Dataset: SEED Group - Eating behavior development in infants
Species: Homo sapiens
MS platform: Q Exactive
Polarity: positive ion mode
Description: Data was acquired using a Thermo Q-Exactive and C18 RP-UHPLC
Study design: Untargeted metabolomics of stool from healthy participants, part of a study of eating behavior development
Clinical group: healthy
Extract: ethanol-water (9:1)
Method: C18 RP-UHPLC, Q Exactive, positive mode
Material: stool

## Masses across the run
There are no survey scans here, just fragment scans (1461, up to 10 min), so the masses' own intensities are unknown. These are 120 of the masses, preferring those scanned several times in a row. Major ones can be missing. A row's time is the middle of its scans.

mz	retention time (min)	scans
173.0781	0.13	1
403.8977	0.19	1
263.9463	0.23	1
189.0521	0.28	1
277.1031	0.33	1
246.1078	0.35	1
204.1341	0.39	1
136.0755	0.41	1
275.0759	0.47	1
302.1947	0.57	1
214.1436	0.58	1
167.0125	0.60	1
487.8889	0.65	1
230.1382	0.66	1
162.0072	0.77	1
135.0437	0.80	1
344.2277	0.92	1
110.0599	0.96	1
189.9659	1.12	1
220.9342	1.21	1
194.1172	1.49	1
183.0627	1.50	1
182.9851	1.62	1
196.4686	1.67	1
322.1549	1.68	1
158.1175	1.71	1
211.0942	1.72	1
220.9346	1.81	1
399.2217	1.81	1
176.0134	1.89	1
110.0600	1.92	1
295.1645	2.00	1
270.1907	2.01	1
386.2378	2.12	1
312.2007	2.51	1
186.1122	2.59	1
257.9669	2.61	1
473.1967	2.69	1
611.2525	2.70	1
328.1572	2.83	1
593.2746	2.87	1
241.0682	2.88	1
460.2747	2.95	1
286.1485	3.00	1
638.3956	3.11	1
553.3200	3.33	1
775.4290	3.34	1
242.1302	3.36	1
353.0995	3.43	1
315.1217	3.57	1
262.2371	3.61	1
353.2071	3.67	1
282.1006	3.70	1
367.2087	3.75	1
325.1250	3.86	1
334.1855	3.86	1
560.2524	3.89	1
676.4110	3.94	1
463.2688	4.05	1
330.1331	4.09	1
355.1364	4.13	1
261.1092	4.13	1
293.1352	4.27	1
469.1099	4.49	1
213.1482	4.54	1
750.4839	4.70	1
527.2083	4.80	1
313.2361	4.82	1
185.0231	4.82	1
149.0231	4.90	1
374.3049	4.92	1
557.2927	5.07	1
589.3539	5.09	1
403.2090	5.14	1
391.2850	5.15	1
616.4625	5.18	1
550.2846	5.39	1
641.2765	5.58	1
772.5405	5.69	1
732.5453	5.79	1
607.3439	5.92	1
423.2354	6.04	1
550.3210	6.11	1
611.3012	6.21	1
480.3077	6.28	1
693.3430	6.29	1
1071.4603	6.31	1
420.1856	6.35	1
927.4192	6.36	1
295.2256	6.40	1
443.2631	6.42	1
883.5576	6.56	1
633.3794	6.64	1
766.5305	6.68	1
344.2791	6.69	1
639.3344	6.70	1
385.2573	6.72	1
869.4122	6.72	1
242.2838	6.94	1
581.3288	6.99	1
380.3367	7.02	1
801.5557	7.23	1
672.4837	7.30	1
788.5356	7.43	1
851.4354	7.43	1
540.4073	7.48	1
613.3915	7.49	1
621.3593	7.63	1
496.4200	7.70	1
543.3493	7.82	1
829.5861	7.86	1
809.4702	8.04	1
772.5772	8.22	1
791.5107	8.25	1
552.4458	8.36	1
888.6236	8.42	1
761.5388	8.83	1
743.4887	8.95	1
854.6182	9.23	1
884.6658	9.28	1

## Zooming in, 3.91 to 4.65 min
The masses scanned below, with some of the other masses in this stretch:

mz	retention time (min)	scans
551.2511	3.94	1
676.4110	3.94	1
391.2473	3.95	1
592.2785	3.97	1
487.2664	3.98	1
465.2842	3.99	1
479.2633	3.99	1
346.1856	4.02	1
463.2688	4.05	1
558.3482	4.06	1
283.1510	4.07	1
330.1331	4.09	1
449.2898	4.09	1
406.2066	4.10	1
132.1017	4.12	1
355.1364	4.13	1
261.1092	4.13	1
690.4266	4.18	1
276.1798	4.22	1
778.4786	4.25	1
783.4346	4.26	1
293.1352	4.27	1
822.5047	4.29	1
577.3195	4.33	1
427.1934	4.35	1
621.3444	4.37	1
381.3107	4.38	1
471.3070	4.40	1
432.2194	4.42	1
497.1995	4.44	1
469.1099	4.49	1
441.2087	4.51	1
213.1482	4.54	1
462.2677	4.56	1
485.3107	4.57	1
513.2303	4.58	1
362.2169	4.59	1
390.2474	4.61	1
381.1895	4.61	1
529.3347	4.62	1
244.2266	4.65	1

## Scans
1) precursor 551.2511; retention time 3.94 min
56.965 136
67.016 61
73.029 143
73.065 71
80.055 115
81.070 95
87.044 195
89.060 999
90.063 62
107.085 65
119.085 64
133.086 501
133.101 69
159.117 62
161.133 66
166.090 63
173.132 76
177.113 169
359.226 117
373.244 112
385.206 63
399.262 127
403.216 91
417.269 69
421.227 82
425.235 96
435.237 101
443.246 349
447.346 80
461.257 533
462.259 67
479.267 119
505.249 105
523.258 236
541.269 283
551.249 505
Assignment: Precursor loses CO to 523.258. Fragments with one fitting formula: 173.132 C13H17+, 161.133 C12H17+, 159.117 C12H15+, 119.085 C9H11+, 107.085 C8H11+, 89.060 C4H9O2+, 87.044 C4H7O2+, 81.070 C6H9+, 73.065 C4H9O+, 73.029 C3H5O2+. Commonly read as 89.060 (polyethylene glycol unit), though other structures fit.

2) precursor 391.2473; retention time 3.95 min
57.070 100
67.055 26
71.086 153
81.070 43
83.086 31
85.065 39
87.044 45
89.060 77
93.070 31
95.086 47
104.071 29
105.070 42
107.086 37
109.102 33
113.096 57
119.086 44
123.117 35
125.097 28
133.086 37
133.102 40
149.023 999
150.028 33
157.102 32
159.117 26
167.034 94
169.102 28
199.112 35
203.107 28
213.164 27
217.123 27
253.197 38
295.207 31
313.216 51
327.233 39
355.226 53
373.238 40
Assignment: Composition C23H35O5+; not identified further. This scan alone may not settle the call. (p = 0.93).
Assigned peaks: 355.226 C23H31O3+ (2 H2O lost) | 313.216 C21H29O2+ (C2H6O3 lost) | 167.034 C8H7O4+ | 149.023 C8H5O3+ | 119.086 C9H11+ | 113.096 C7H13O+ | 105.070 C8H9+ | 95.086 C7H11+ | 87.044 C4H7O2+ | 81.070 C6H9+ | 71.086 C5H11+ | 57.070 C4H9+

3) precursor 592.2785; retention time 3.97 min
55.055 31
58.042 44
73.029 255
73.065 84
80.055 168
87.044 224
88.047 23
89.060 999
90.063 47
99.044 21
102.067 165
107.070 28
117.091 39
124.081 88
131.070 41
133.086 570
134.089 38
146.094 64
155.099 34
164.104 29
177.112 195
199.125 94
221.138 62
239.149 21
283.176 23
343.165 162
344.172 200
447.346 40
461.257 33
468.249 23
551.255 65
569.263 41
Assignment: Fragments with one fitting formula: 89.060 C4H9O2+, 87.044 C4H7O2+, 73.065 C4H9O+, 73.029 C3H5O2+. Commonly read as 89.060 (polyethylene glycol unit), though other structures fit.

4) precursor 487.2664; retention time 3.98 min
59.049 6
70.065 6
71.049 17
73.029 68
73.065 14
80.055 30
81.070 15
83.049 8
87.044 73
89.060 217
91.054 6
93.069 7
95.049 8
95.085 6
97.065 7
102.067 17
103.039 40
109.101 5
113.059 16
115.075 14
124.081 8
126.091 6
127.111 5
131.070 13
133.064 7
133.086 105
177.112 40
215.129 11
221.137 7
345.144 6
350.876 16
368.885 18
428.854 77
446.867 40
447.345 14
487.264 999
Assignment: Composition C26H40NaO7+; not identified further. This ion alone may not settle the call. (p = 0.97).
Assigned peaks: 487.264 C26H40NaO7+ (precursor) | 131.070 C6H11O3+ | 115.075 C6H11O2+ | 113.059 C6H9O2+ | 103.039 C4H7O3+ | 87.044 C4H7O2+ | 81.070 C6H9+ | 73.065 C4H9O+ | 73.029 C3H5O2+ | 71.049 C4H7O+

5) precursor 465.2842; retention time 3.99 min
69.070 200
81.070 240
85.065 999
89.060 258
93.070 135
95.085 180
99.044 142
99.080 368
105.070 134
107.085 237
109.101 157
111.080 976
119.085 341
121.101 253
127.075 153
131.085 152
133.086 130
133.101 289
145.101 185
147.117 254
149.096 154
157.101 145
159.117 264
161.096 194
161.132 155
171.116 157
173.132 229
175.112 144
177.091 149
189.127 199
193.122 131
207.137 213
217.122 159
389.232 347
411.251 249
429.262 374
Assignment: Composition C26H41O7+; not identified further. (p = 0.99).
Assigned peaks: 429.262 C26H37O5+ (2 H2O lost) | 411.251 C26H35O4+ (3 H2O lost) | 389.232 C23H33O5+ (C3H8O2 lost) | 217.122 C14H17O2+ | 207.137 C13H19O2+ | 193.122 C12H17O2+ | 189.127 C13H17O+ | 177.091 C11H13O2+ | 175.112 C12H15O+ | 173.132 C13H17+ | 171.116 C13H15+ | 161.132 C12H17+ | 161.096 C11H13O+ | 159.117 C12H15+ | 157.101 C12H13+ | 149.096 C10H13O+ | 147.117 C11H15+ | 145.101 C11H13+ | 131.085 C10H11+ | 127.075 C7H11O2+ | 121.101 C9H13+ | 119.085 C9H11+ | 111.080 C7H11O+ | 109.101 C8H13+ | 107.085 C8H11+ | 105.070 C8H9+ | 99.080 C6H11O+ | 99.044 C5H7O2+ | 95.085 C7H11+ | 93.070 C7H9+ | 85.065 C5H9O+ | 81.070 C6H9+ | 69.070 C5H9+

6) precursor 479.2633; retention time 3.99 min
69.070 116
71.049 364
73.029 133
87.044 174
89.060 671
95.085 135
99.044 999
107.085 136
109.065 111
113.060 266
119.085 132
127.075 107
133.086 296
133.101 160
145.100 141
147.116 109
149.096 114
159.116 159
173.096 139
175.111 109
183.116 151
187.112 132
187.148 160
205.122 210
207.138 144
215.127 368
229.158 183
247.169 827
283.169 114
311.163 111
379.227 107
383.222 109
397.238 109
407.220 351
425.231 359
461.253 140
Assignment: Composition C26H39O8+; not identified further. (p = 0.99).
Assigned peaks: 461.253 C26H37O7+ (H2O lost) | 425.231 C26H33O5+ (3 H2O lost) | 407.220 C26H31O4+ | 397.238 C25H33O4+ | 383.222 C24H31O4+ | 379.227 C25H31O3+ | 283.169 C19H23O2+ | 247.169 C16H23O2+ | 229.158 C16H21O+ | 215.127 C11H19O4+ | 207.138 C13H19O2+ | 205.122 C13H17O2+ | 187.148 C14H19+ | 187.112 C13H15O+ | 183.116 C14H15+ | 175.111 C12H15O+ | 173.096 C12H13O+ | 159.116 C12H15+ | 149.096 C10H13O+ | 147.116 C11H15+ | 145.100 C11H13+ | 127.075 C7H11O2+ | 119.085 C9H11+ | 113.060 C6H9O2+ | 109.065 C7H9O+ | 107.085 C8H11+ | 99.044 C5H7O2+ | 95.085 C7H11+ | 89.060 C4H9O2+ | 87.044 C4H7O2+ | 73.029 C3H5O2+ | 71.049 C4H7O+ | 69.070 C5H9+

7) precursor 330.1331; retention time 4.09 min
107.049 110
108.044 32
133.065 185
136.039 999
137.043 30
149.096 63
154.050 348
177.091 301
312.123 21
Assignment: Composition C18H20NO5+; not identified further. (p = 1.00).
Assigned peaks: 177.091 C11H13O2+ | 154.050 C7H8NO3+ | 149.096 C10H13O+ | 136.039 C7H6NO2+ | 133.065 C9H9O+ | 107.049 C7H7O+

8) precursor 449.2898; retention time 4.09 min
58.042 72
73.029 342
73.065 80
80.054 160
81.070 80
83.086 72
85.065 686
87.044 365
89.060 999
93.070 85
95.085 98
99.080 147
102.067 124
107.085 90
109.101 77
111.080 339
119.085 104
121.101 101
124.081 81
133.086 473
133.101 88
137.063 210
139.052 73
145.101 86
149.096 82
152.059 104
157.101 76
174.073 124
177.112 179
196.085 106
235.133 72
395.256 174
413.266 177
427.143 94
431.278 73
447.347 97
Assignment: Ion formula probably C26H41O6+. (p = 0.74).
Assigned peaks: 431.278 C26H39O5+ (H2O lost) | 395.256 C26H35O3+ (3 H2O lost) | 235.133 C14H19O3+ | 157.101 C12H13+ | 149.096 C10H13O+ | 145.101 C11H13+ | 121.101 C9H13+ | 119.085 C9H11+ | 111.080 C7H11O+ | 109.101 C8H13+ | 107.085 C8H11+ | 99.080 C6H11O+ | 95.085 C7H11+ | 93.070 C7H9+ | 87.044 C4H7O2+ | 85.065 C5H9O+ | 83.086 C6H11+ | 81.070 C6H9+ | 73.065 C4H9O+ | 73.029 C3H5O2+

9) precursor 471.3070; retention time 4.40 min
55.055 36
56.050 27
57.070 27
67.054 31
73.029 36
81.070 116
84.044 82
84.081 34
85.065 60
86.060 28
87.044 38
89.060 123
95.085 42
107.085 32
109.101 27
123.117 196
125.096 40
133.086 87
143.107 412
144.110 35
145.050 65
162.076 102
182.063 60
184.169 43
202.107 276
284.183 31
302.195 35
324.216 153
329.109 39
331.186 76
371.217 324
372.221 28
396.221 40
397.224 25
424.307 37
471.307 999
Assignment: Composition C27H44NaO5+; not identified further. This ion alone may not settle the call. (p = 0.93).
Assigned peaks: 471.307 C27H44NaO5+ (precursor) | 371.217 C21H32NaO4+ | 331.186 C18H28NaO4+ | 145.050 C6H9O4+ | 143.107 C8H15O2+ | 125.096 C8H13O+ | 123.117 C9H15+ | 109.101 C8H13+ | 107.085 C8H11+ | 95.085 C7H11+ | 87.044 C4H7O2+ | 85.065 C5H9O+ | 81.070 C6H9+ | 73.029 C3H5O2+ | 67.054 C5H7+ | 57.070 C4H9+ | 55.055 C4H7+

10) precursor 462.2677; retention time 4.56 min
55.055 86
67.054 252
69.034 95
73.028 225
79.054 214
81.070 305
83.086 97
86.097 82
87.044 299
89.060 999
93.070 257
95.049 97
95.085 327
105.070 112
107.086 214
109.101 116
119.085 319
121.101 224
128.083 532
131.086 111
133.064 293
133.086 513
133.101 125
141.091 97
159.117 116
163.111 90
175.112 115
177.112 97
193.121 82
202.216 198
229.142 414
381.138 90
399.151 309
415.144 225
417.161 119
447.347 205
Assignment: Fragments with one fitting formula: 159.117 C12H15+, 141.091 C8H13O2+, 131.086 C10H11+, 121.101 C9H13+, 119.085 C9H11+, 109.101 C8H13+, 107.086 C8H11+, 105.070 C8H9+, 95.085 C7H11+, 95.049 C6H7O+, 93.070 C7H9+, 89.060 C4H9O2+, 87.044 C4H7O2+, 86.097 C5H12N+, 83.086 C6H11+, 81.070 C6H9+, 79.054 C6H7+, 73.028 C3H5O2+, 69.034 C4H5O+, 67.054 C5H7+, 55.055 C4H7+. Commonly read as 89.060 (polyethylene glycol unit), though other structures fit. Formula candidates: C22H40NO9+, score 0.17.

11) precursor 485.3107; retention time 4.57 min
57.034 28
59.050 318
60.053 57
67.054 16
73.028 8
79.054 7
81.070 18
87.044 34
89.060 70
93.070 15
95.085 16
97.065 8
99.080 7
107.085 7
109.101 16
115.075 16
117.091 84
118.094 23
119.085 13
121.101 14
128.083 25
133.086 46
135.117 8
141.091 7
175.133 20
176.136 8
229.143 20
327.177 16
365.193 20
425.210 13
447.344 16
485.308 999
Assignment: Formula candidates: C26H45O8+, score 0.60. The first would be C26H44O8 as [M+H]+. If C26H45O8+: fragment formulas: 229.143 C12H21O4+, 175.133 C9H19O3+, 121.101 C9H13+, 119.085 C9H11+, 117.091 C6H13O2+, 115.075 C6H11O2+, 109.101 C8H13+, 95.085 C7H11+, 93.070 C7H9+, 89.060 C4H9O2+, 87.044 C4H7O2+, 81.070 C6H9+, 67.054 C5H7+, 59.050 C3H7O+, 57.034 C3H5O+.

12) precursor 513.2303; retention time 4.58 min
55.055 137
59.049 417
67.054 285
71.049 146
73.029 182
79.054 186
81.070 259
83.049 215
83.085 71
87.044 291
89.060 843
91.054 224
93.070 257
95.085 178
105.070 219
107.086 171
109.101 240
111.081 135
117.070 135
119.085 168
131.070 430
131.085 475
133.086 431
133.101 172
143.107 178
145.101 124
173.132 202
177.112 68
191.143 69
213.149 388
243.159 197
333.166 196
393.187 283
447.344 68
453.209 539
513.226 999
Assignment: Precursor loses C2H4O2 to 453.209, C6H12O6 to 333.166. Fragments with one fitting formula: 173.132 C13H17+, 145.101 C11H13+, 143.107 C8H15O2+, 131.085 C10H11+, 131.070 C6H11O3+, 119.085 C9H11+, 117.070 C9H9+, 111.081 C7H11O+, 109.101 C8H13+, 107.086 C8H11+, 105.070 C8H9+, 95.085 C7H11+, 93.070 C7H9+, 91.054 C7H7+, 89.060 C4H9O2+, 87.044 C4H7O2+, 83.085 C6H11+, 83.049 C5H7O+, 81.070 C6H9+, 79.054 C6H7+, 73.029 C3H5O2+, 71.049 C4H7O+, 67.054 C5H7+, 59.049 C3H7O+, 55.055 C4H7+. Commonly read as 91.054 (benzyl or tropylium), 89.060 (polyethylene glycol unit), though other structures fit. Formula candidates: C23H38NaO11+, score 0.31.

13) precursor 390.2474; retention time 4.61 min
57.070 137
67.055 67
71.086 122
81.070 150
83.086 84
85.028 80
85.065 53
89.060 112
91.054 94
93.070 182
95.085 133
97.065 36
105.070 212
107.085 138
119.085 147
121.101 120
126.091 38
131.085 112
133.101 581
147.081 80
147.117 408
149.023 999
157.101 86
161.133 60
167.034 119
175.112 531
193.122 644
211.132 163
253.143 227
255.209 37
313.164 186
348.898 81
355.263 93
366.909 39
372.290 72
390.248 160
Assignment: Ion formula probably C19H36NO7+. The call may need more than this one scan. (p = 0.51).
Assigned peaks: 390.248 C19H36NO7+ (precursor) | 313.164 C16H25O6+ | 211.132 C12H19O3+ | 193.122 C12H17O2+ | 175.112 C12H15O+ | 167.034 C8H7O4+ | 161.133 C12H17+ | 157.101 C12H13+ | 149.023 C8H5O3+ | 147.117 C11H15+ | 147.081 C10H11O+ | 131.085 C10H11+ | 121.101 C9H13+ | 119.085 C9H11+ | 107.085 C8H11+ | 105.070 C8H9+ | 95.085 C7H11+ | 93.070 C7H9+ | 91.054 C7H7+ | 89.060 C4H9O2+ | 85.065 C5H9O+ | 85.028 C4H5O2+ | 83.086 C6H11+ | 81.070 C6H9+ | 71.086 C5H11+ | 67.055 C5H7+ | 57.070 C4H9+

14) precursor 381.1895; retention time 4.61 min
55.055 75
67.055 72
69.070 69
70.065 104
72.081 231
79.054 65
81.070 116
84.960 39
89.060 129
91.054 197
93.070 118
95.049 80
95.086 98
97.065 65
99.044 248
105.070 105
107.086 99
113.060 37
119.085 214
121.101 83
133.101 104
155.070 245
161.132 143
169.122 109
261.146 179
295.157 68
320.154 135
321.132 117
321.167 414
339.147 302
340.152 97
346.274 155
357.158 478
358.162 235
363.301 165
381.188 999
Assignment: Fragments with one fitting formula: 169.122 C10H17O2+, 161.132 C12H17+, 155.070 C8H11O3+, 121.101 C9H13+, 119.085 C9H11+, 113.060 C6H9O2+, 107.086 C8H11+, 105.070 C8H9+, 99.044 C5H7O2+, 97.065 C6H9O+, 95.086 C7H11+, 95.049 C6H7O+, 93.070 C7H9+, 91.054 C7H7+, 89.060 C4H9O2+, 81.070 C6H9+, 79.054 C6H7+, 72.081 C4H10N+, 70.065 C4H8N+, 69.070 C5H9+, 67.055 C5H7+, 55.055 C4H7+. Commonly read as 91.054 (benzyl or tropylium), 89.060 (polyethylene glycol unit), 70.065 (proline immonium), though other structures fit.

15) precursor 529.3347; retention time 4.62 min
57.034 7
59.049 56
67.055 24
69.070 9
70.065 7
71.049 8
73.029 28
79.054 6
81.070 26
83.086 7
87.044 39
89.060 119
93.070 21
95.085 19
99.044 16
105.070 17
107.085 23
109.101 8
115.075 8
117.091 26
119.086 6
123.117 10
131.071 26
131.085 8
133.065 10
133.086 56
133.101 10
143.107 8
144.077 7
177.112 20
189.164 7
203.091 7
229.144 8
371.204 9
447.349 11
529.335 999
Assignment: Fragments with one fitting formula: 143.107 C8H15O2+, 131.085 C10H11+, 131.071 C6H11O3+, 123.117 C9H15+, 119.086 C9H11+, 117.091 C6H13O2+, 115.075 C6H11O2+, 109.101 C8H13+, 107.085 C8H11+, 105.070 C8H9+, 99.044 C5H7O2+, 95.085 C7H11+, 93.070 C7H9+, 89.060 C4H9O2+, 87.044 C4H7O2+, 83.086 C6H11+, 81.070 C6H9+, 79.054 C6H7+, 73.029 C3H5O2+, 71.049 C4H7O+, 70.065 C4H8N+, 69.070 C5H9+, 67.055 C5H7+, 59.049 C3H7O+, 57.034 C3H5O+. Commonly read as 89.060 (polyethylene glycol unit), though other structures fit. Formula candidates: C28H49O9+, score 0.41.

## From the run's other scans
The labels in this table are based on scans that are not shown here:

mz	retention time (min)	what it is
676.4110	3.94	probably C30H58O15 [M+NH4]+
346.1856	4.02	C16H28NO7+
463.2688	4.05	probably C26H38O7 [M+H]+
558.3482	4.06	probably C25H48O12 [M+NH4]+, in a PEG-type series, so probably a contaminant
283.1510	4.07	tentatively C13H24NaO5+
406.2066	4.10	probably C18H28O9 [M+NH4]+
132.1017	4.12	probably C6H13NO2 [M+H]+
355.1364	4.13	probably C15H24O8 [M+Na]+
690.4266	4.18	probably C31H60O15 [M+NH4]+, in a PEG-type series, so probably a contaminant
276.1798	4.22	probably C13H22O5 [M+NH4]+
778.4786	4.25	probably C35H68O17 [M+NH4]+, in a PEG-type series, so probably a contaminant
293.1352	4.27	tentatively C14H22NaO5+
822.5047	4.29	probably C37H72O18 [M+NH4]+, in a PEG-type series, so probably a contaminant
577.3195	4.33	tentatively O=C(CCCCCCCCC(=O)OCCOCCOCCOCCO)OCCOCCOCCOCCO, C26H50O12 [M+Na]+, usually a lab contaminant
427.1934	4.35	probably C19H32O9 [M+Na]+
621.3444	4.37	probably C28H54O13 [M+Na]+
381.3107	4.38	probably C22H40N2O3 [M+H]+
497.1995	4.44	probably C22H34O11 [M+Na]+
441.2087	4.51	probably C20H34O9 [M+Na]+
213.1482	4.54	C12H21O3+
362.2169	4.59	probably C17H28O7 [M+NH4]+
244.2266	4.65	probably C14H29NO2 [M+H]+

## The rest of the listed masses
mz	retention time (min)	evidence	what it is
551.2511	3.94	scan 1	no label
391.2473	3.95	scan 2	probably C23H35O5+
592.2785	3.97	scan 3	no label
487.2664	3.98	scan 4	probably C26H40NaO7+
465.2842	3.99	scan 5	C26H41O7+
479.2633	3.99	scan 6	C26H39O8+
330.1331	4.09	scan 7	C18H20NO5+
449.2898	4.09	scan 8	tentatively C26H41O6+
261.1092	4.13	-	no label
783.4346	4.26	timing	probably [M+Na]+ of the molecule that gives 778.4786 (C35H68O17), in a PEG-type series, so probably a contaminant
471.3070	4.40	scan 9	probably C27H44NaO5+
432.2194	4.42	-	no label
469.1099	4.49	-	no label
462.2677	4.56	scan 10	no label
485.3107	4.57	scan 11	no label
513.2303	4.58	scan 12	no label
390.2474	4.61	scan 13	tentatively C19H36NO7+
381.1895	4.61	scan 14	no label
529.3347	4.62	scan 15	no label

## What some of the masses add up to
- At 4.25 min, 2 masses probably come from one molecule, C35H68O17, in a PEG-type series, so probably a contaminant: 778.4786 [M+NH4]+ and 783.4346 [M+Na]+.